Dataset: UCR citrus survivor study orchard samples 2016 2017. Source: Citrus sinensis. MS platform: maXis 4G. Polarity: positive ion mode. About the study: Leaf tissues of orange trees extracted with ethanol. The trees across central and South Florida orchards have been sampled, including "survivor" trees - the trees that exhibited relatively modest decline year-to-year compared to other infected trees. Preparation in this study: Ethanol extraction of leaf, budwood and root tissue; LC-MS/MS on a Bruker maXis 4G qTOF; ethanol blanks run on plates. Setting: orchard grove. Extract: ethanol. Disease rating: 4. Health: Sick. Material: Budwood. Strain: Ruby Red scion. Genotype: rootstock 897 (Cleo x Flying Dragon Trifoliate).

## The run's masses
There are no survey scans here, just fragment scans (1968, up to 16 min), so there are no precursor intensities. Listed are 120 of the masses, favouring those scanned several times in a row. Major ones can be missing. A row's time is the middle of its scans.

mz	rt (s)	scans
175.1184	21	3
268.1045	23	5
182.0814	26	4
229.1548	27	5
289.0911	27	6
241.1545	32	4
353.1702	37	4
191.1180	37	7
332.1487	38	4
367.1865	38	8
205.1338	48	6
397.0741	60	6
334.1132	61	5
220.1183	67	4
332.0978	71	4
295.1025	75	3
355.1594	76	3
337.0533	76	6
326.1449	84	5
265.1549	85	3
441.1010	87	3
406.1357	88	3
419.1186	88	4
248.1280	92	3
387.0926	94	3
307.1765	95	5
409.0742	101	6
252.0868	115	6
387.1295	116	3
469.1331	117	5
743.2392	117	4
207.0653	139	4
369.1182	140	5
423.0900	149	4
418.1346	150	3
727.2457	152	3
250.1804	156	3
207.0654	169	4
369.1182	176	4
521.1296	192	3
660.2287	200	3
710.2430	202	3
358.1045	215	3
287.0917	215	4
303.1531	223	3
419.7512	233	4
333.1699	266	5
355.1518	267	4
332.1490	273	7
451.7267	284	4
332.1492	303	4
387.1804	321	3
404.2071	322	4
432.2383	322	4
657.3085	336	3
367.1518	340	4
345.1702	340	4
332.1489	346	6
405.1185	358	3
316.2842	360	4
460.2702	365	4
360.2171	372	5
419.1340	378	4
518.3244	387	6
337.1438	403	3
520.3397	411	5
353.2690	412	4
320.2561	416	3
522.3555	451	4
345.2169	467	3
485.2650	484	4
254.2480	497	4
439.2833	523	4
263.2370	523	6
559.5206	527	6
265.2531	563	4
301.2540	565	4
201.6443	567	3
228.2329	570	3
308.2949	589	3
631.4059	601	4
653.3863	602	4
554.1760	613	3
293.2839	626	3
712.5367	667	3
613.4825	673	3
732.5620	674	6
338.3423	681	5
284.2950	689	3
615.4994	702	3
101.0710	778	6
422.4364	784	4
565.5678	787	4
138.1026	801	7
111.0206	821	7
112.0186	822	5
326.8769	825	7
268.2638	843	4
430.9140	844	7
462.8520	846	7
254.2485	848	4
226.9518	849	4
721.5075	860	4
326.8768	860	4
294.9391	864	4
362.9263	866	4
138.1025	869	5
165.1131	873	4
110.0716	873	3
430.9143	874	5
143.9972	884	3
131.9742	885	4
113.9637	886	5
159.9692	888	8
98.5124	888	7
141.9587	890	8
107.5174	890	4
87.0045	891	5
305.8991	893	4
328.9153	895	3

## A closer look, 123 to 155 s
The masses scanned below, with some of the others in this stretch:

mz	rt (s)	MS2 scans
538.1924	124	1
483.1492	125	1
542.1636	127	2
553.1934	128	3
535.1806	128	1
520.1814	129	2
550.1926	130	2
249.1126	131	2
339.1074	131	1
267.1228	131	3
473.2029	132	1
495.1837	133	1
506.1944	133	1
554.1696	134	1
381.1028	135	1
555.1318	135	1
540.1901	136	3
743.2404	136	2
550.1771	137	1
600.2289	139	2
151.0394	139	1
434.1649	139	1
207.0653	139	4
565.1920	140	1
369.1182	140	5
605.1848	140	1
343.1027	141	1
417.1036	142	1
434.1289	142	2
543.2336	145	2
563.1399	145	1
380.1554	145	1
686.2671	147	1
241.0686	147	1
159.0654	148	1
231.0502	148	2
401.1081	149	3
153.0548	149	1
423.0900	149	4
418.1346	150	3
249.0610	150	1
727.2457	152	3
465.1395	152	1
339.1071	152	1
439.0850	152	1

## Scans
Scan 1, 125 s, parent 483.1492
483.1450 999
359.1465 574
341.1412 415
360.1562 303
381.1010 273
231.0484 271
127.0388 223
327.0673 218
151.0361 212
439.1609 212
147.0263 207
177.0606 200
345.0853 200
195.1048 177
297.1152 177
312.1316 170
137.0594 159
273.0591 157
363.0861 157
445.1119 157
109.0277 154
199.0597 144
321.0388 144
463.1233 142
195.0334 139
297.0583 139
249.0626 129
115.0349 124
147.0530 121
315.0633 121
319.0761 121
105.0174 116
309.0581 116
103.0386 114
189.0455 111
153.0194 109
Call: Losses from the precursor: CO2 to 439.1609. Low-mass fragments fit 103.0386 C4H7O3+. Formula: undetermined. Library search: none.

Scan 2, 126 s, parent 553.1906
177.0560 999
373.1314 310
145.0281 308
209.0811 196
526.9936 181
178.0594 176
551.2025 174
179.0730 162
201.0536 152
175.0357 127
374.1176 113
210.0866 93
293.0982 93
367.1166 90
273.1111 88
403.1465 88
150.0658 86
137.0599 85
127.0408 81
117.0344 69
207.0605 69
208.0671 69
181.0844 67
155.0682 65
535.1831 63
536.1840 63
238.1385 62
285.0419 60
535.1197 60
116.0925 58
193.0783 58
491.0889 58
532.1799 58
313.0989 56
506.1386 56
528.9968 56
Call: The ion is C26H33O13+. A better scan would help confirm this.

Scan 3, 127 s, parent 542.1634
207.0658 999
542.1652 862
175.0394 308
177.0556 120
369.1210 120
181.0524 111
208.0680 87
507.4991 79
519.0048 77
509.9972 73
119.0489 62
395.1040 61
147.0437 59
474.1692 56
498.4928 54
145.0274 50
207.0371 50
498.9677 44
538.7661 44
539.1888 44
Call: C25H29NNaO11+; most likely C25H29NO11 as [M+Na]+. No structure assigned. This ion alone may not settle the call.
Peak assignments:
- m/z 119.0489 C8H7O+
- m/z 147.0437 C9H7O2+
- m/z 175.0394 C10H7O3+
- m/z 177.0556 C10H9O3+
- m/z 181.0524 C12H7NO+•
- m/z 207.0658 C11H11O4+
- m/z 369.1210 C20H19NO6+•
- m/z 542.1652 C25H29NNaO11+ (precursor)

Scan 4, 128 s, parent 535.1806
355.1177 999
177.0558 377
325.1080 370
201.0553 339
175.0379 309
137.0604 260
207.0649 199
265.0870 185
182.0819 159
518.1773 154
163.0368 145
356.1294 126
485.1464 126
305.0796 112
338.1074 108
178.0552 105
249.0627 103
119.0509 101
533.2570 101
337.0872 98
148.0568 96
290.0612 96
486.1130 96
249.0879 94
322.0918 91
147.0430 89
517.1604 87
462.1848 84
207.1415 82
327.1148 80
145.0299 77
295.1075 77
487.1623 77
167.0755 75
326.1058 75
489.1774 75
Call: The ion is C26H31O12+.
Peak assignments:
- m/z 137.0604 C8H9O2+
- m/z 201.0553 C12H9O3+
- m/z 207.0649 C11H11O4+
- m/z 265.0870 C17H13O3+
- m/z 325.1080 C19H17O5+
- m/z 355.1177 C20H19O6+
- m/z 485.1464 C25H25O10+
- m/z 487.1623 C25H27O10+ (CH4O2 lost)
- m/z 489.1774 C25H29O10+ (CH2O2 lost)
- m/z 518.1773 C26H30O11+•

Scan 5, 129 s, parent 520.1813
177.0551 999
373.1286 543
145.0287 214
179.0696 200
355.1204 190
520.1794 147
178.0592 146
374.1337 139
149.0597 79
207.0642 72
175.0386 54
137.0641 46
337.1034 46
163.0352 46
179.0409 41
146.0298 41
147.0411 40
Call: Elutes with scan 3, and the two masses fit one molecule, C25H29NO11, as [M+Na]+ there and [M+H]+ here. That would make the ion C25H30NO11+.
Peak assignments:
- m/z 145.0287 C9H5O2+
- m/z 149.0597 C9H9O2+
- m/z 175.0386 C10H7O3+
- m/z 177.0551 C10H9O3+
- m/z 179.0696 C10H11O3+
- m/z 355.1204 C23H17NO3+•
- m/z 373.1286 C20H21O7+
- m/z 520.1794 C25H30NO11+ (precursor)
Structure candidates for C25H29NO11 [M+H]+, most likely first:
- COc1cc(C(O)C(CO)Oc2ccc(C=CC(=O)NC(CCC(=O)O)C(=O)O)cc2OC)ccc1O (in silico) 0.21
- other 0.79

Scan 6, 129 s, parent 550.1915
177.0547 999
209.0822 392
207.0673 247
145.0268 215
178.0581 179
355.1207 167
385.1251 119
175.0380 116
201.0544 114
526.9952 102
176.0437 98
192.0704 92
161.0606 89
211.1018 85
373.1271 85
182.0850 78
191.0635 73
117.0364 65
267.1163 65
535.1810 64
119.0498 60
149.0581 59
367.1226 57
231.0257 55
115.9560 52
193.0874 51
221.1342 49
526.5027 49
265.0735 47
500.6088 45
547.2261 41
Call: Tentative composition C26H32NO12+. A better scan would help confirm this.
Peak assignments:
- m/z 119.0498 C8H7O+
- m/z 161.0606 C10H9O2+
- m/z 177.0547 C10H9O3+
- m/z 201.0544 C12H9O3+
- m/z 207.0673 C14H9NO+•
- m/z 267.1163 C21H15+
- m/z 355.1207 C23H17NO3+•
- m/z 367.1226 C14H23O11+
- m/z 373.1271 C20H21O7+

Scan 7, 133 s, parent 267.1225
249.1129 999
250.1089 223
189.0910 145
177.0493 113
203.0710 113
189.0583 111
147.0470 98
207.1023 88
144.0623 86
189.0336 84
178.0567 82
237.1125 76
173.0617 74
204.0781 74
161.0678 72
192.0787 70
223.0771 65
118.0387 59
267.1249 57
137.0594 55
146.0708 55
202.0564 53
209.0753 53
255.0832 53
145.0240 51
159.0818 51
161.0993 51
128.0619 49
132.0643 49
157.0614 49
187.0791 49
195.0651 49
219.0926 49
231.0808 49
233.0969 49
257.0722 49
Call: The ion is C14H19O5+.
Peak assignments:
- m/z 137.0594 C8H9O2+
- m/z 189.0910 C12H13O2+ (C2H6O3 lost)
- m/z 195.0651 C10H11O4+ (C4H8O lost)
- m/z 203.0710 C12H11O3+
- m/z 207.1023 C12H15O3+ (C2H4O2 lost)
- m/z 237.1125 C13H17O4+ (CH2O lost)
- m/z 249.1129 C14H17O4+ (H2O lost)
- m/z 267.1249 C14H19O5+ (precursor)

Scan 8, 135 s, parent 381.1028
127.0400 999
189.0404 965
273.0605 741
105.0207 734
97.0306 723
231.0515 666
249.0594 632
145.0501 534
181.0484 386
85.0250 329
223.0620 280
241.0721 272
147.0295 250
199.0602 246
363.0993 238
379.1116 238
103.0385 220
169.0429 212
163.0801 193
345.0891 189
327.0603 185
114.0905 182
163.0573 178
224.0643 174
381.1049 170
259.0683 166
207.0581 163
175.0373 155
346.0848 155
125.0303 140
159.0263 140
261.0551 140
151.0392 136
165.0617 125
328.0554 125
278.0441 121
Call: Tentative composition C14H21O12+.

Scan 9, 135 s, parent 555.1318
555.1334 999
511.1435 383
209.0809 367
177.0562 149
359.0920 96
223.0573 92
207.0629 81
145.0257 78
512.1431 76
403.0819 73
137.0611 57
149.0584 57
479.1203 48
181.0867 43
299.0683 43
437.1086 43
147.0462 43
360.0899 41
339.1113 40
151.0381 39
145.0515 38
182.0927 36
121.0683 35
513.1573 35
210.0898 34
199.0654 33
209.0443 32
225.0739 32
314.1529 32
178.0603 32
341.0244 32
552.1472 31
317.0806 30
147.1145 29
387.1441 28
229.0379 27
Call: Tentative composition C22H28NaO15+. This ion alone may not settle the call.
Peak assignments:
- m/z 145.0257 C7H6NaO2+
- m/z 149.0584 C7H10NaO2+
- m/z 151.0381 C8H7O3+
- m/z 181.0867 C10H13O3+
- m/z 207.0629 C9H12NaO4+
- m/z 209.0443 C10H9O5+
- m/z 209.0809 C11H13O4+
- m/z 223.0573 C9H12NaO5+
- m/z 225.0739 C9H14NaO5+
- m/z 317.0806 C20H13O4+
- m/z 437.1086 C20H21O11+
- m/z 479.1203 C22H23O12+
- m/z 511.1435 C21H28NaO13+ (CO2 lost)
- m/z 555.1334 C22H28NaO15+ (precursor)

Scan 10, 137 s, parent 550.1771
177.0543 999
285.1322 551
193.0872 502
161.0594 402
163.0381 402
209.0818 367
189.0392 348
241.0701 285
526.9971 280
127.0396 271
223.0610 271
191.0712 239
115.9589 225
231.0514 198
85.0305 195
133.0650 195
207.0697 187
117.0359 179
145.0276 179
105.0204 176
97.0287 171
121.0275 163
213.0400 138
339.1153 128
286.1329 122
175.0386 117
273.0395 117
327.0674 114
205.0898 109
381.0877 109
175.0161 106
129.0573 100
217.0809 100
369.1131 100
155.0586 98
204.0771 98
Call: Tentative composition C22H32NO15+.
Peak assignments:
- m/z 97.0287 C5H5O2+
- m/z 127.0396 C6H7O3+
- m/z 133.0650 C9H9O+
- m/z 145.0276 C9H5O2+
- m/z 161.0594 C10H9O2+
- m/z 175.0386 C10H7O3+
- m/z 177.0543 C10H9O3+
- m/z 189.0392 C7H9O6+
- m/z 191.0712 C11H11O3+
- m/z 205.0898 C15H11N+•
- m/z 209.0818 C11H13O4+
- m/z 213.0400 C9H9O6+
- m/z 223.0610 C11H11O5+
- m/z 241.0701 C11H13O6+
- m/z 273.0395 C14H9O6+
- m/z 285.1322 C14H21O6+
- m/z 381.0877 C10H21O15+

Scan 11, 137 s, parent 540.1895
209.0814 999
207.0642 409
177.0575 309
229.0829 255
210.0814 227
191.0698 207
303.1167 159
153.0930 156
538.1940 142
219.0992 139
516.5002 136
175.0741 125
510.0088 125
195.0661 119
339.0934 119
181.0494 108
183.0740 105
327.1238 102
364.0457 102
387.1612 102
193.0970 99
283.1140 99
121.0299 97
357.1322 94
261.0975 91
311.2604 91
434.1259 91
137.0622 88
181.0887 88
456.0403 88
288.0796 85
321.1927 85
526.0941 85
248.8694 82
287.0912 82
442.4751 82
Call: Formula: undetermined. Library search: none.

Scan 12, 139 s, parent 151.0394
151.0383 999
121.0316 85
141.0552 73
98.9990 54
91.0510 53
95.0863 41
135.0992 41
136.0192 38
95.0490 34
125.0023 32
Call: Tentative composition C8H7O3+.

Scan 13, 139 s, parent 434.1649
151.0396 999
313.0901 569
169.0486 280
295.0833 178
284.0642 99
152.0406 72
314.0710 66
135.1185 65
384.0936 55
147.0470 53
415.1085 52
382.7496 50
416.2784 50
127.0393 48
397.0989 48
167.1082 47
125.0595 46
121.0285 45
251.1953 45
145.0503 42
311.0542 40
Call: The ion is C18H28NO11+. A better scan would help confirm this.

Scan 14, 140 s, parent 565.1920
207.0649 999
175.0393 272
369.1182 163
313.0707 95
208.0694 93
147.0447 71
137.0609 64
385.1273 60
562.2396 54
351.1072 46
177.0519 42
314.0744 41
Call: Tentative composition C27H33O13+.
Peak assignments:
- m/z 147.0447 C9H7O2+
- m/z 175.0393 C10H7O3+
- m/z 207.0649 C11H11O4+
- m/z 313.0707 C17H13O6+
- m/z 351.1072 C17H19O8+
- m/z 369.1182 C17H21O9+
- m/z 385.1273 C21H21O7+

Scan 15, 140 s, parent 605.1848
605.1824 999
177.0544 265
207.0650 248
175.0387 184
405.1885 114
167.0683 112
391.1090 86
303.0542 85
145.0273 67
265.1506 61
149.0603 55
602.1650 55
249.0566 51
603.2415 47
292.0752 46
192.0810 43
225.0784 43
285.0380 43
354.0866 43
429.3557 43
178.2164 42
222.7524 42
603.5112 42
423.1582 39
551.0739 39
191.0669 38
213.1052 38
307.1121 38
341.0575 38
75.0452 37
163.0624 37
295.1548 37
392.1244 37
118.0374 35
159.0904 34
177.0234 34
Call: Tentative composition C27H34NaO14+. A better scan would help confirm this.
Peak assignments:
- m/z 149.0603 C9H9O2+
- m/z 167.0683 C7H12NaO3+
- m/z 175.0387 C10H7O3+
- m/z 177.0544 C10H9O3+
- m/z 207.0650 C11H11O4+
- m/z 285.0380 C13H10NaO6+
- m/z 295.1548 C16H23O5+
- m/z 307.1121 C23H15O+
- m/z 391.1090 C12H23O14+
- m/z 392.1244 C21H21NaO6+•
- m/z 405.1885 C20H30NaO7+
- m/z 605.1824 C27H34NaO14+ (precursor)

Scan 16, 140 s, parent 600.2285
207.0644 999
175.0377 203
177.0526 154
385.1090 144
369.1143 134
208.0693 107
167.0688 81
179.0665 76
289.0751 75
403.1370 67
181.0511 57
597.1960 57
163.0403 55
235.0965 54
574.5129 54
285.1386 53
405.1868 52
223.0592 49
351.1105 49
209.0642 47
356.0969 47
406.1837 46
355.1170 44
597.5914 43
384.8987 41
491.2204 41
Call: C27H38NO14+; most likely C27H34O14 as [M+NH4]+. No structure assigned. A better scan would help confirm this.
Peak assignments:
- m/z 207.0644 C11H11O4+
- m/z 235.0965 C13H15O4+
- m/z 356.0969 C15H18NO9+

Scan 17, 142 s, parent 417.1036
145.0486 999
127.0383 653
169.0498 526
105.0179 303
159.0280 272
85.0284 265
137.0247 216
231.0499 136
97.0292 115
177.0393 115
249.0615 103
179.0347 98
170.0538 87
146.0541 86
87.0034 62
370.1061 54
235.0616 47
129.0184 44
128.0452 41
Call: C17H21O12+; most likely C17H20O12 as [M+H]+. No structure assigned.
Peak assignments:
- m/z 85.0284 C4H5O2+
- m/z 97.0292 C5H5O2+
- m/z 105.0179 C3H5O4+
- m/z 127.0383 C6H7O3+
- m/z 129.0184 C5H5O4+
- m/z 159.0280 C6H7O5+
- m/z 169.0498 C8H9O4+
- m/z 177.0393 C6H9O6+
- m/z 179.0347 C9H7O4+
- m/z 231.0499 C9H11O7+
- m/z 249.0615 C9H13O8+

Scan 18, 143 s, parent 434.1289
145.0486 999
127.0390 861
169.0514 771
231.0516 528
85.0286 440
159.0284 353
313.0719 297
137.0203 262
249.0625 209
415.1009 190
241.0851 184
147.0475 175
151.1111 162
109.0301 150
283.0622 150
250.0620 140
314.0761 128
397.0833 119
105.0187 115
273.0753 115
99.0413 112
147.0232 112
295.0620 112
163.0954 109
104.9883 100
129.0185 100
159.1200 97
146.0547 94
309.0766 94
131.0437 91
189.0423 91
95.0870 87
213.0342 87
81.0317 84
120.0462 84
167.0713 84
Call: Appears at about the same time as scan 17, and together they fit one molecule, C17H20O12, as [M+H]+ there and [M+NH4]+ here. The ion is then C17H24NO12+.
Peak assignments:
- m/z 85.0286 C4H5O2+
- m/z 105.0187 C3H5O4+
- m/z 127.0390 C6H7O3+
- m/z 129.0185 C5H5O4+
- m/z 151.1111 C10H15O+
- m/z 159.0284 C6H7O5+
- m/z 167.0713 C9H11O3+
- m/z 169.0514 C11H7NO+•
- m/z 241.0851 C15H13O3+
- m/z 249.0625 C12H11NO5+•
- m/z 250.0620 C16H10O3+•
- m/z 273.0753 C15H13O5+

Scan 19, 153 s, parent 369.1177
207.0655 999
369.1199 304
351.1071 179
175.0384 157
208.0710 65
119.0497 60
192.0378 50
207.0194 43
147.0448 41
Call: The ion is C17H21O9+.
Peak assignments:
- m/z 119.0497 C8H7O+
- m/z 147.0448 C9H7O2+
- m/z 175.0384 C10H7O3+
- m/z 207.0655 C11H11O4+
- m/z 351.1071 C17H19O8+ (H2O lost)
- m/z 369.1199 C17H21O9+ (precursor)

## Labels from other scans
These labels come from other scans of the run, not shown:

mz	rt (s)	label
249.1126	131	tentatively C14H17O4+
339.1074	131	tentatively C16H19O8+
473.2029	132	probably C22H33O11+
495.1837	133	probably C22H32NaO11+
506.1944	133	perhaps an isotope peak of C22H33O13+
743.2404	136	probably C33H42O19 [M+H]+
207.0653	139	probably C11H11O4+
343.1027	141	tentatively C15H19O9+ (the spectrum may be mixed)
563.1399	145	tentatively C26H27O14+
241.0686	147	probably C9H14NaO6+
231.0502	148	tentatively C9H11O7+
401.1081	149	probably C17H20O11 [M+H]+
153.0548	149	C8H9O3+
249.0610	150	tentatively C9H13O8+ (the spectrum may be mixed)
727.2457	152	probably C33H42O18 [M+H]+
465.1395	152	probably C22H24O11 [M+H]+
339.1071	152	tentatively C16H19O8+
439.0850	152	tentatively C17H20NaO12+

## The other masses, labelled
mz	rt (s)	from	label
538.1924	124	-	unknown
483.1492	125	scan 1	unknown
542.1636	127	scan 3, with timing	probably [M+Na]+ of the molecule that gives 520.1814 (C25H29NO11)
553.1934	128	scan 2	probably C26H33O13+
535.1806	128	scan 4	C26H31O12+
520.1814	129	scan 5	probably C25H29NO11 [M+H]+
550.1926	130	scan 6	tentatively C26H32NO12+
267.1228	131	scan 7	C14H19O5+
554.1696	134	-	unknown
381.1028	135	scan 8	tentatively C14H21O12+
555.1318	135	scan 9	tentatively C22H28NaO15+
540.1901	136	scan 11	unknown
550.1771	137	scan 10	tentatively C22H32NO15+
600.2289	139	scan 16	probably C27H34O14 [M+NH4]+
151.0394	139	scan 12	tentatively C8H7O3+
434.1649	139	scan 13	probably C18H28NO11+
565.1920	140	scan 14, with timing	probably [M+H-H2O]+ of the molecule that gives 600.2289 (C27H34O14)
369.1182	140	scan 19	C17H21O9+
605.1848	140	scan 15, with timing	probably [M+Na]+ of the molecule that gives 600.2289 (C27H34O14)
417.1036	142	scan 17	probably C17H20O12 [M+H]+
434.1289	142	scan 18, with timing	probably [M+NH4]+ of the molecule that gives 417.1036 (C17H20O12)
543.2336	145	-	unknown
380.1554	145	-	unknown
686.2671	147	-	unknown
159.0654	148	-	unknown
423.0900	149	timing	probably [M+Na]+ of the molecule that gives 401.1081 (C17H20O11)
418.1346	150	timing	probably [M+NH4]+ of the molecule that gives 401.1081 (C17H20O11)

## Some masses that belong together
- At 129 s, 2 masses probably come from one molecule, C25H29NO11: 520.1814 [M+H]+ and 542.1636 [M+Na]+.
- At 139 s, 3 masses probably come from one molecule, C27H34O14: 600.2289 [M+NH4]+, 605.1848 [M+Na]+ and 565.1920 [M+H-H2O]+.
- At 142 s, 2 masses probably come from one molecule, C17H20O12: 417.1036 [M+H]+ and 434.1289 [M+NH4]+.
- At 149 s, 3 masses probably come from one molecule, C17H20O11: 401.1081 [M+H]+, 423.0900 [M+Na]+ and 418.1346 [M+NH4]+.